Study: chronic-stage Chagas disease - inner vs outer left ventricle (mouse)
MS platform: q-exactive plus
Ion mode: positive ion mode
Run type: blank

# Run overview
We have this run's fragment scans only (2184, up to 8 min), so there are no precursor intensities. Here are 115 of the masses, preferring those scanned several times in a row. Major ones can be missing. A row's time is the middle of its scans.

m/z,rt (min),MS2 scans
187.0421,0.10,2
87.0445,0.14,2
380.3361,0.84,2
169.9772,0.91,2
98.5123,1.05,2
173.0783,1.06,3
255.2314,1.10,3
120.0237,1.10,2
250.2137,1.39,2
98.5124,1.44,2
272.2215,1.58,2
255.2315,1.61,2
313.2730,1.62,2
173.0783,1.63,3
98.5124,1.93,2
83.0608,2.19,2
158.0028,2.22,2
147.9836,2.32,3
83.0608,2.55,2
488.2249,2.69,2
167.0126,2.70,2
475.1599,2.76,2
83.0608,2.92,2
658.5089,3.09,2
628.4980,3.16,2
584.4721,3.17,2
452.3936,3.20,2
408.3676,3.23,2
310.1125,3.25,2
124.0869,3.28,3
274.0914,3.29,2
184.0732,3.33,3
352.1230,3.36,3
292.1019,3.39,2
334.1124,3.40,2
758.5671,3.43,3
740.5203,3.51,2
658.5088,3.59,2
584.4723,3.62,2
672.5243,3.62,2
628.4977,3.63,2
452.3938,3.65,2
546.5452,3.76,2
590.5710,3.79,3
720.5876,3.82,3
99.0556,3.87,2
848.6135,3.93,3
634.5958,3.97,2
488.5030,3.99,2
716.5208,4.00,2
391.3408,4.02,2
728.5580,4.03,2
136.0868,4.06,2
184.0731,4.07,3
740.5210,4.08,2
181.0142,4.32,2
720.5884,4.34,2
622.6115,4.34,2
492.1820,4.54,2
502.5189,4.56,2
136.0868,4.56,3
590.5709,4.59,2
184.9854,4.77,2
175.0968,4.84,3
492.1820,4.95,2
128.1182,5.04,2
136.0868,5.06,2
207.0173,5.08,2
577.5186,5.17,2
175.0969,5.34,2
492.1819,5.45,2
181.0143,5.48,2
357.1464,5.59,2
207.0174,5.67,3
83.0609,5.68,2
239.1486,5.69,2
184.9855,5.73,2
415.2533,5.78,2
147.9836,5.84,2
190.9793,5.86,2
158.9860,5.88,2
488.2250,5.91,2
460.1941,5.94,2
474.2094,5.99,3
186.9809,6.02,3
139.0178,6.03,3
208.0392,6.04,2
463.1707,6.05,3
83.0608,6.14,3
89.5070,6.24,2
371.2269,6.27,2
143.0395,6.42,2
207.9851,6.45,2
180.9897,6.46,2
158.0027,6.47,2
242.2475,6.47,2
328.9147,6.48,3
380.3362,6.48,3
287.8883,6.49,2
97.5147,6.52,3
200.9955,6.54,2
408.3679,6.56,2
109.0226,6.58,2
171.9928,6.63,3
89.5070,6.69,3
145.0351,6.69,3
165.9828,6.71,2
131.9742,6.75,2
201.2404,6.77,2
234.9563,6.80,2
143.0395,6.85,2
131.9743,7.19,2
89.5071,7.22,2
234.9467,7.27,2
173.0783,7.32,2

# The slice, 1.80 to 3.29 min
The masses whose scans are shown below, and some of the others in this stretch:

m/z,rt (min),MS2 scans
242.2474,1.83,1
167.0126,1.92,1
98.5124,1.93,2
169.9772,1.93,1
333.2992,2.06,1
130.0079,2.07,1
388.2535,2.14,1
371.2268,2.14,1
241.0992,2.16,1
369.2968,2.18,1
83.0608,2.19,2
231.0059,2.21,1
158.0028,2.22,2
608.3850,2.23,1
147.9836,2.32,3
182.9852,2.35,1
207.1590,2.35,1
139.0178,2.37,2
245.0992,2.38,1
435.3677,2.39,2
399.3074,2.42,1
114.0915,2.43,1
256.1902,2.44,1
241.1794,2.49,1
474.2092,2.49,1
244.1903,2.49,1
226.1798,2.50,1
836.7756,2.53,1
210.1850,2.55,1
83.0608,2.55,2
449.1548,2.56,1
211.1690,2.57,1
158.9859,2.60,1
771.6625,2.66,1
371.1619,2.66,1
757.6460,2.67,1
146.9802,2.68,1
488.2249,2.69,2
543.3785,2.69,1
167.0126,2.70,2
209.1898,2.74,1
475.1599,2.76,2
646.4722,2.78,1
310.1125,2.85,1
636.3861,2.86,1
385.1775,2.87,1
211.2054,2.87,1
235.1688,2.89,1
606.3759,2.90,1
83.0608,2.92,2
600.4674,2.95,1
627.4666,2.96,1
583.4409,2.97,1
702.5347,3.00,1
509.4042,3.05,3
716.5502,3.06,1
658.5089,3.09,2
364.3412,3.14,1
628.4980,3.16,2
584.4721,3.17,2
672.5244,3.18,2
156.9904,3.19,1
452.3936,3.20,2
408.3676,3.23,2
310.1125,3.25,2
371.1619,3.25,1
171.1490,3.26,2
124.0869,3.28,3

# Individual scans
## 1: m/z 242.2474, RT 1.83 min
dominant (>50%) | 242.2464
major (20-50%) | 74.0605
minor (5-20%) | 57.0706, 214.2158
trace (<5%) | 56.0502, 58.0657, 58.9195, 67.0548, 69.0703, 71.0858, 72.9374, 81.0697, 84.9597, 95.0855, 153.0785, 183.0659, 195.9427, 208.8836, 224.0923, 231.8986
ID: Mass differences fit C2H4 to 214.2158. Formula candidates: C15H32NO+, score 0.79. Top candidate: [M+H]+ of C15H31NO. Assuming C15H32NO+: fragments: 95.0855 C7H11+, 81.0697 C6H9+, 74.0605 C3H8NO+, 71.0858 C5H11+, 69.0703 C5H9+, 67.0548 C5H7+, 58.0657 C3H8N+, 57.0706 C4H9+, 56.0502 C3H6N+.

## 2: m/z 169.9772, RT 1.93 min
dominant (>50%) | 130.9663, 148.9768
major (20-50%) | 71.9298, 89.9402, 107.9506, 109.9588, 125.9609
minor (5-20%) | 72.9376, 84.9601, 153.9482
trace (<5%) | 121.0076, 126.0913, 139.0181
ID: Reads as inorganic or metal-containing ion.

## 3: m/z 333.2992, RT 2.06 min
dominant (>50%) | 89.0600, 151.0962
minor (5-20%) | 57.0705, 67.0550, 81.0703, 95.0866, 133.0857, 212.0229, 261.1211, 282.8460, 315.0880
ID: Tentatively 2-[2-(2-tridecoxyethoxy)ethoxy]ethanol, CCCCCCCCCCCCCOCCOCCOCCO or a related isomer (C19H40O4, [M+H]+).
Assigned peaks:
  151.0962 C6H15O4+
  95.0866 C7H11+
  81.0703 C6H9+
  67.0550 C5H7+
  57.0705 C4H9+
Ranked candidates for C19H40O4 [M+H]+:
  0.39 2-[2-(2-tridecoxyethoxy)ethoxy]ethanol, CCCCCCCCCCCCCOCCOCCOCCO
  0.61 other

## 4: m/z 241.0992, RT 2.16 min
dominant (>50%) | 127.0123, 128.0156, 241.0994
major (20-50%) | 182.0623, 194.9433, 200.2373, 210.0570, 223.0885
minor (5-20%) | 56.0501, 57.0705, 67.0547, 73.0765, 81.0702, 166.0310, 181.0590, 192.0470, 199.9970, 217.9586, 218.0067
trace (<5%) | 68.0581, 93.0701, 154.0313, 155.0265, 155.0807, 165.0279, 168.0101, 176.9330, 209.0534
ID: Likely iron adduct ion: FeC10H21N2O+.

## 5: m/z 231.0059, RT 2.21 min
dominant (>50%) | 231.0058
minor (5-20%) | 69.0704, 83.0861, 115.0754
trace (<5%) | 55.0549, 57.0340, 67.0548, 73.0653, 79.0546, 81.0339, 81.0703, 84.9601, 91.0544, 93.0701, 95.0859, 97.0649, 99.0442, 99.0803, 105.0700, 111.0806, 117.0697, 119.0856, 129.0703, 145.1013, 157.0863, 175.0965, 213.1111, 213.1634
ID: Small ions: 99.0442 C5H7O2+, 91.0544 C7H7+, 81.0339 C5H5O+, 79.0546 C6H7+, 67.0548 C5H7+, 57.0340 C3H5O+, 55.0549 C4H7+. Commonly read as 91.0544 (benzyl or tropylium), though other structures fit.

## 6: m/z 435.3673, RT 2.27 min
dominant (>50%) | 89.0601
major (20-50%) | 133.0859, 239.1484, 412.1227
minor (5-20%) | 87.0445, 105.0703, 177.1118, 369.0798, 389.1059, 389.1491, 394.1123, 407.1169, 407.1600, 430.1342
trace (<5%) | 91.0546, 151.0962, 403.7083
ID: Tentatively CCCCCCCCCCCCCCOCCOCCOCCOCCOCCO or a related isomer (C24H50O6, [M+H]+).
Assigned peaks:
  239.1484 C10H23O6+
  151.0962 C6H15O4+
  105.0703 C8H9+
  91.0546 C7H7+
  87.0445 C4H7O2+
Ranked candidates for C24H50O6 [M+H]+:
  0.31 CCCCCCCCCCCCCCOCCOCCOCCOCCOCCO
  0.03 CCCCCCCCCCCCC(C)OCCOCCOCCOCCOCCO (in silico)
  0.66 other

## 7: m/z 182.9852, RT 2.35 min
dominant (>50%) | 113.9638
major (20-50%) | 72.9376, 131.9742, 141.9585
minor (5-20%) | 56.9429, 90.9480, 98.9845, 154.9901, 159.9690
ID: Reads as inorganic or metal-containing ion.

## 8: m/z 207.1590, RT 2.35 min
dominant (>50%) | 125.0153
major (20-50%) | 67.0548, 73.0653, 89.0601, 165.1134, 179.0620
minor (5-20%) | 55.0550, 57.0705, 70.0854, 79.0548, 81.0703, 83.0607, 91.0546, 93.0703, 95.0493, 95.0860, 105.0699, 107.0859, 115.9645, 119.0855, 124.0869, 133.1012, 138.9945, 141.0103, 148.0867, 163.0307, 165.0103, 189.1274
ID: The ion is C10H23O4+. This scan alone may not settle the call.

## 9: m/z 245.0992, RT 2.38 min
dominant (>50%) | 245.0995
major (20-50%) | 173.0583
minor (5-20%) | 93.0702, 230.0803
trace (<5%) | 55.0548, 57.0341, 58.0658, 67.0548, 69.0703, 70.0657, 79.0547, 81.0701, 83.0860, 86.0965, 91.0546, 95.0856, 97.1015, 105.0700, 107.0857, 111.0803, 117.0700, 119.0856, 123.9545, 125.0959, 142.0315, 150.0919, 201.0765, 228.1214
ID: Tentative composition C9H18NaO6+. Another ion of the same compound would help confirm this.
Assigned peaks:
  245.0995 C9H18NaO6+ precursor
  125.0959 C8H13O+
  119.0856 C9H11+
  117.0700 C9H9+
  111.0803 C7H11O+
  107.0857 C8H11+
  105.0700 C8H9+
  97.1015 C7H13+
  95.0856 C7H11+
  93.0702 C7H9+
  91.0546 C7H7+
  83.0860 C6H11+
  81.0701 C6H9+
  79.0547 C6H7+
  69.0703 C5H9+
  67.0548 C5H7+
  57.0341 C3H5O+
  55.0548 C4H7+

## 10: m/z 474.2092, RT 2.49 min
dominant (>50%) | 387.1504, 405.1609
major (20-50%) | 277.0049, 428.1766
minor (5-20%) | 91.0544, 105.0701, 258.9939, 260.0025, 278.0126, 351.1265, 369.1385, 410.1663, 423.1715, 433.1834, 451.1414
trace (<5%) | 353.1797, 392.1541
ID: Small ions: 105.0701 C8H9+, 91.0544 C7H7+.

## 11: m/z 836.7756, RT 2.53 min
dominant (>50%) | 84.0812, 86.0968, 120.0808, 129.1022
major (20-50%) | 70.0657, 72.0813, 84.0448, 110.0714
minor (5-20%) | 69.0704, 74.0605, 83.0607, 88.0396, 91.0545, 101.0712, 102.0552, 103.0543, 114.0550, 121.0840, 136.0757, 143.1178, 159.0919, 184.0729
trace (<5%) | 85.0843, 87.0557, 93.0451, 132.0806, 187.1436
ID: Small ions: 159.0919 C10H11N2+, 136.0757 C8H10NO+, 129.1022 C6H13N2O+, 120.0808 C8H10N+, 114.0550 C5H8NO2+, 110.0714 C5H8N3+, 103.0543 C8H7+, 102.0552 C4H8NO2+, 101.0712 C4H9N2O+, 91.0545 C7H7+, 88.0396 C3H6NO2+, 86.0968 C5H12N+, 84.0812 C5H10N+, 84.0448 C4H6NO+, 83.0607 C4H7N2+, 74.0605 C3H8NO+, 72.0813 C4H10N+, 70.0657 C4H8N+, 69.0704 C5H9+. Commonly read as 120.0808 (phenylalanine immonium), 110.0714 (histidine immonium), 84.0812 (lysine or pipecolate immonium), though other structures fit.

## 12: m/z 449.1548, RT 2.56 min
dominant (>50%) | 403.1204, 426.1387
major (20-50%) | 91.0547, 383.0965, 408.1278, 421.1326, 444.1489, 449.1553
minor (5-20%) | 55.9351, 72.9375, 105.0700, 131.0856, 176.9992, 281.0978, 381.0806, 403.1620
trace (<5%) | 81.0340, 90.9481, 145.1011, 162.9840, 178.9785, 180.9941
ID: Small ions: 131.0856 C10H11+, 105.0700 C8H9+, 91.0547 C7H7+. Commonly read as 91.0547 (benzyl or tropylium), though other structures fit.

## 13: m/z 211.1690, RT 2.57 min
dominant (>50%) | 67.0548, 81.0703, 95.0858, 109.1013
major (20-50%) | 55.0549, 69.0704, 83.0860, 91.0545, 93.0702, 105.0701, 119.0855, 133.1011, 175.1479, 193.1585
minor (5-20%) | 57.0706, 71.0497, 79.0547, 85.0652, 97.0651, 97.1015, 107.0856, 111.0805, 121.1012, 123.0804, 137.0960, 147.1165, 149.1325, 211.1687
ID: Likely the lipid FA 13:1;O (C13H24O3, [M+H-H2O]+).
Assigned peaks:
  211.1687 C13H23O2+ precursor
  193.1585 C13H21O+
  175.1479 C13H19+
  149.1325 C11H17+
  147.1165 C11H15+
  137.0960 C9H13O+
  133.1011 C10H13+
  123.0804 C8H11O+
  121.1012 C9H13+
  111.0805 C7H11O+
  109.1013 C8H13+
  107.0856 C8H11+
  105.0701 C8H9+
  97.1015 C7H13+
  97.0651 C6H9O+
  95.0858 C7H11+
  93.0702 C7H9+
  91.0545 C7H7+
  85.0652 C5H9O+
  83.0860 C6H11+
  81.0703 C6H9+
  79.0547 C6H7+
  71.0497 C4H7O+
  69.0704 C5H9+
  67.0548 C5H7+
  57.0706 C4H9+
  55.0549 C4H7+

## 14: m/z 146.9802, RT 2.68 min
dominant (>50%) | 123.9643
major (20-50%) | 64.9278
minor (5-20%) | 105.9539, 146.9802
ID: Reads as inorganic or metal-containing ion.

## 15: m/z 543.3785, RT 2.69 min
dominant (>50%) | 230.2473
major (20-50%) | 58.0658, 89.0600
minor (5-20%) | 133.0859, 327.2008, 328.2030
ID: Small ions: 133.0859 C6H13O3+, 89.0600 C4H9O2+, 58.0658 C3H8N+. Commonly read as 89.0600 (polyethylene glycol unit), though other structures fit.

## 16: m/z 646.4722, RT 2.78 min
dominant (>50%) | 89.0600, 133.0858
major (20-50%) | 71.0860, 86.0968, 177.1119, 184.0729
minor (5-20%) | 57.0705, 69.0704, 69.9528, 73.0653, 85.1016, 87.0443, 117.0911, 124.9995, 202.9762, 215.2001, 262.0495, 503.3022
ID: Small ions: 117.0911 C6H13O2+, 89.0600 C4H9O2+, 87.0443 C4H7O2+, 86.0968 C5H12N+, 85.1016 C6H13+, 73.0653 C4H9O+, 71.0860 C5H11+, 69.0704 C5H9+, 57.0705 C4H9+. Commonly read as 89.0600 (polyethylene glycol unit), though other structures fit.

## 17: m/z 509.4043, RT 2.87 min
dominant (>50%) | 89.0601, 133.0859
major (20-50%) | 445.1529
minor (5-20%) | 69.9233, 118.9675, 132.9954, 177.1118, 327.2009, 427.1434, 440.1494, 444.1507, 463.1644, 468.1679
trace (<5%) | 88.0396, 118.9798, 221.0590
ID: Likely formula C27H56O8 ([M+H]+, ion C27H57O8+).
Assigned peaks:
  327.2009 C14H31O8+
Ranked candidates for C27H56O8 [M+H]+:
  0.10 CCCCCCCCCCCCCOCCOCCOCCOCCOCCOCCOCCO
  0.90 other

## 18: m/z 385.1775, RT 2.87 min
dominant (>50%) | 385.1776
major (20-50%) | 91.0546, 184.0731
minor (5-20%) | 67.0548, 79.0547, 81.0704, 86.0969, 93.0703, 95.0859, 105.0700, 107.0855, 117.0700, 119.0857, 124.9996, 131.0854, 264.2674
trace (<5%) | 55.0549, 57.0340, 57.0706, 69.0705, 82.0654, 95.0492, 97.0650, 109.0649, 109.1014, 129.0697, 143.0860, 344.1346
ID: Small ions: 143.0860 C11H11+, 131.0854 C10H11+, 129.0697 C10H9+, 119.0857 C9H11+, 117.0700 C9H9+, 109.1014 C8H13+, 109.0649 C7H9O+, 107.0855 C8H11+, 105.0700 C8H9+, 97.0650 C6H9O+, 95.0859 C7H11+, 95.0492 C6H7O+, 93.0703 C7H9+, 91.0546 C7H7+, 86.0969 C5H12N+, 82.0654 C5H8N+, 81.0704 C6H9+, 79.0547 C6H7+, 69.0705 C5H9+, 67.0548 C5H7+, 57.0706 C4H9+, 57.0340 C3H5O+, 55.0549 C4H7+. Commonly read as 91.0546 (benzyl or tropylium), though other structures fit.

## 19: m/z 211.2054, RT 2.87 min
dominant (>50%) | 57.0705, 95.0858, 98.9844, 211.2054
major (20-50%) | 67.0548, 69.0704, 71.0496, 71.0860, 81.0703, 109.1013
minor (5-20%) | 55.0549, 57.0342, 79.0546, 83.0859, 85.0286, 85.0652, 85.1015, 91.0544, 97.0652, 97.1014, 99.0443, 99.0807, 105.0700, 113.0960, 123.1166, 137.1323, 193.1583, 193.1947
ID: The ion is C14H27O+.
Assigned peaks:
  211.2054 C14H27O+ precursor
  193.1947 C14H25+
  137.1323 C10H17+
  123.1166 C9H15+
  113.0960 C7H13O+
  109.1013 C8H13+
  99.0807 C6H11O+
  97.1014 C7H13+
  97.0652 C6H9O+
  95.0858 C7H11+
  85.1015 C6H13+
  85.0652 C5H9O+
  83.0859 C6H11+
  81.0703 C6H9+
  79.0546 C6H7+
  71.0860 C5H11+
  71.0496 C4H7O+
  69.0704 C5H9+
  67.0548 C5H7+
  57.0705 C4H9+
  57.0342 C3H5O+
  55.0549 C4H7+

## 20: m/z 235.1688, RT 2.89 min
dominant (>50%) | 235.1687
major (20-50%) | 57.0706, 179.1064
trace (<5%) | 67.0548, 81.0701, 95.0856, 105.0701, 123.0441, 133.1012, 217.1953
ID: Tentatively 3,5-Ditert-butyl-4-hydroxybenzaldehyde, CC(C)(C)c1cc(C=O)cc(C(C)(C)C)c1O or a related isomer (C15H22O2, [M+H]+).
Assigned peaks:
  235.1687 C15H23O2+ precursor
  179.1064 C11H15O2+
  133.1012 C10H13+
  123.0441 C7H7O2+
  105.0701 C8H9+
  95.0856 C7H11+
  81.0701 C6H9+
  67.0548 C5H7+
  57.0706 C4H9+
Ranked candidates for C15H22O2 [M+H]+:
  0.42 3,5-Ditert-butyl-4-hydroxybenzaldehyde, CC(C)(C)c1cc(C=O)cc(C(C)(C)C)c1O
  0.06 3,5-Di-tert-butylsalicylaldehyde, CC(C)(C)c1cc(C=O)c(O)c(C(C)(C)C)c1
  0.52 other

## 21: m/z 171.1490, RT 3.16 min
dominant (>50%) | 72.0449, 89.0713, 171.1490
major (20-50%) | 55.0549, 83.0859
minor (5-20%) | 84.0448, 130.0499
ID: Likely formula C9H18N2O ([M+H]+, ion C9H19N2O+).
Assigned peaks:
  171.1490 C9H19N2O+ precursor
  89.0713 C3H9N2O+
  84.0448 C4H6NO+
  83.0859 C6H11+
  72.0449 C3H6NO+
  55.0549 C4H7+
Ranked candidates for C9H18N2O [M+H]+:
  0.27 3-Cyclohexyl-1,1-dimethylurea, CN(C)C(=O)NC1CCCCC1
  0.73 other

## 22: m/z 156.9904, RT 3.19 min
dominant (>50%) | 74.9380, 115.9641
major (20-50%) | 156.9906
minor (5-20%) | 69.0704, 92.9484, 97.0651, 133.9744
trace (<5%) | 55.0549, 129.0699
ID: Reads as inorganic or metal-containing ion.

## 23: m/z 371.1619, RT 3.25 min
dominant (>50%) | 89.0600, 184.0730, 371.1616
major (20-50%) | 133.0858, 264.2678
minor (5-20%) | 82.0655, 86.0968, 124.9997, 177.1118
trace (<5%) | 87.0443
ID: Small ions: 89.0600 C4H9O2+, 86.0968 C5H12N+, 82.0655 C5H8N+. Commonly read as 89.0600 (polyethylene glycol unit), though other structures fit.

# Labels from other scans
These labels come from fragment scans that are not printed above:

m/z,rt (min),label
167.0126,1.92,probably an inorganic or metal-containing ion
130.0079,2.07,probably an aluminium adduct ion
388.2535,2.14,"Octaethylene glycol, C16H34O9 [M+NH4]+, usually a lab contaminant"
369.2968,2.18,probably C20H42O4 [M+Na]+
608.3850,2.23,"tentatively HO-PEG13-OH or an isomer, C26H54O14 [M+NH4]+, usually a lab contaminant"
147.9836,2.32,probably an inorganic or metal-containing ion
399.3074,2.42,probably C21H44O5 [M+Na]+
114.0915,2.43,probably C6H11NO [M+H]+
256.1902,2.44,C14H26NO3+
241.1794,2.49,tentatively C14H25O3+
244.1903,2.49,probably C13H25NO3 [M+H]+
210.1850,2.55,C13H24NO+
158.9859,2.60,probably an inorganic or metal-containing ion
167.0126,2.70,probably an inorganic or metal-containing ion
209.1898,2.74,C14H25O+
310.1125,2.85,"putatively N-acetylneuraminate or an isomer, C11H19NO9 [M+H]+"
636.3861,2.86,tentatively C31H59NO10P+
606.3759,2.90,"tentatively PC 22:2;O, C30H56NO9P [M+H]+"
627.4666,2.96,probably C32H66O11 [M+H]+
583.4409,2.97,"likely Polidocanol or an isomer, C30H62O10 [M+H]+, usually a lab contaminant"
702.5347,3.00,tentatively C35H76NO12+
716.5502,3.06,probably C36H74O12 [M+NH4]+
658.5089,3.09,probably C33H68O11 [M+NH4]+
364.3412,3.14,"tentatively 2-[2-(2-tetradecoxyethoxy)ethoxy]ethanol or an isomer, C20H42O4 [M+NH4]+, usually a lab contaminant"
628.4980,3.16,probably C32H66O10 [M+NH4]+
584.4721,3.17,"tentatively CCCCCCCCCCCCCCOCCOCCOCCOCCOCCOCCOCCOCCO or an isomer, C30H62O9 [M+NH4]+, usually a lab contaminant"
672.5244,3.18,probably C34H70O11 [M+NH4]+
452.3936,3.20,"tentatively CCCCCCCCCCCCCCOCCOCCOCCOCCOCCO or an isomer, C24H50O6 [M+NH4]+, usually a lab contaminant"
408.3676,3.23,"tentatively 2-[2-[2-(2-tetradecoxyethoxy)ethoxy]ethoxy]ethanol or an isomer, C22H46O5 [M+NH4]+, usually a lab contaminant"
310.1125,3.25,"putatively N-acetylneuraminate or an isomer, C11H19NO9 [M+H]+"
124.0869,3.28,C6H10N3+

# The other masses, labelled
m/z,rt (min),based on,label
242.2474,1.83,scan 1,unlabelled
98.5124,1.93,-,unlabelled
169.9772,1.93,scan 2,probably an inorganic or metal-containing ion
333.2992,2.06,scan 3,"tentatively 2-[2-(2-tridecoxyethoxy)ethoxy]ethanol or an isomer, C19H40O4 [M+H]+, usually a lab contaminant"
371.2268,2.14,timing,"probably [M+H]+ of the molecule that gives 388.2535 (Octaethylene glycol), usually a lab contaminant"
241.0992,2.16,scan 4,probably an iron adduct ion
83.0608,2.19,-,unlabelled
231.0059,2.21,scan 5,unlabelled
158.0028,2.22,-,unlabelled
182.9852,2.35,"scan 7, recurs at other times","probably an inorganic or metal-containing ion (perhaps background, or a peak's tail)"
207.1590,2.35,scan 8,probably C10H23O4+
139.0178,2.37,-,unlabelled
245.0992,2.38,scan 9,tentatively C9H18NaO6+
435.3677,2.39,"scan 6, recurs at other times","tentatively CCCCCCCCCCCCCCOCCOCCOCCOCCOCCO or an isomer, C24H50O6 [M+H]+, usually a lab contaminant (perhaps background, or a peak's tail)"
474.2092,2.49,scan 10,unlabelled
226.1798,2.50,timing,probably [M+H-H2O]+ of the molecule that gives 244.1903 (C13H25NO3)
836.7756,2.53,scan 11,unlabelled
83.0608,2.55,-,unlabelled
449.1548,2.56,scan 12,unlabelled
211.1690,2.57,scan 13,"likely FA 13:1;O, C13H24O3 [M+H-H2O]+"
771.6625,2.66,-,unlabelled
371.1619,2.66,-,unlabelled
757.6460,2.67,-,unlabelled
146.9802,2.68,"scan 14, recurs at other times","probably an inorganic or metal-containing ion (perhaps background, or a peak's tail)"
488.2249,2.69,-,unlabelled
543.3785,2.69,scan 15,unlabelled
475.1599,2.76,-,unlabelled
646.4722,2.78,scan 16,unlabelled
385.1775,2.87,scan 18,unlabelled
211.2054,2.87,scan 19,C14H27O+
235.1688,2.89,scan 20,"tentatively 3,5-Ditert-butyl-4-hydroxybenzaldehyde or an isomer, C15H22O2 [M+H]+, usually a lab contaminant"
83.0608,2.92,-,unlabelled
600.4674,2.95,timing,"probably [M+NH4]+ of the molecule that gives 583.4409 (likely Polidocanol or an isomer), usually a lab contaminant"
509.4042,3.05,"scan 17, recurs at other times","probably C27H56O8 [M+H]+ (perhaps background, or a peak's tail)"
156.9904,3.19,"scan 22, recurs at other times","probably an inorganic or metal-containing ion (perhaps background, or a peak's tail)"
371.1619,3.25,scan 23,unlabelled
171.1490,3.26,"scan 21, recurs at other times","probably C9H18N2O [M+H]+ (perhaps background, or a peak's tail)"

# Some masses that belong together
- At 2.14 min, 2 masses probably come from one molecule, Octaethylene glycol (C16H34O9), usually a lab contaminant: 388.2535 [M+NH4]+ and 371.2268 [M+H]+.
- At 2.49 min, 2 masses probably come from one molecule, C13H25NO3: 244.1903 [M+H]+ and 226.1798 [M+H-H2O]+.
- At 2.97 min, 2 masses probably come from one molecule, likely Polidocanol or an isomer (C30H62O10), usually a lab contaminant: 583.4409 [M+H]+ and 600.4674 [M+NH4]+.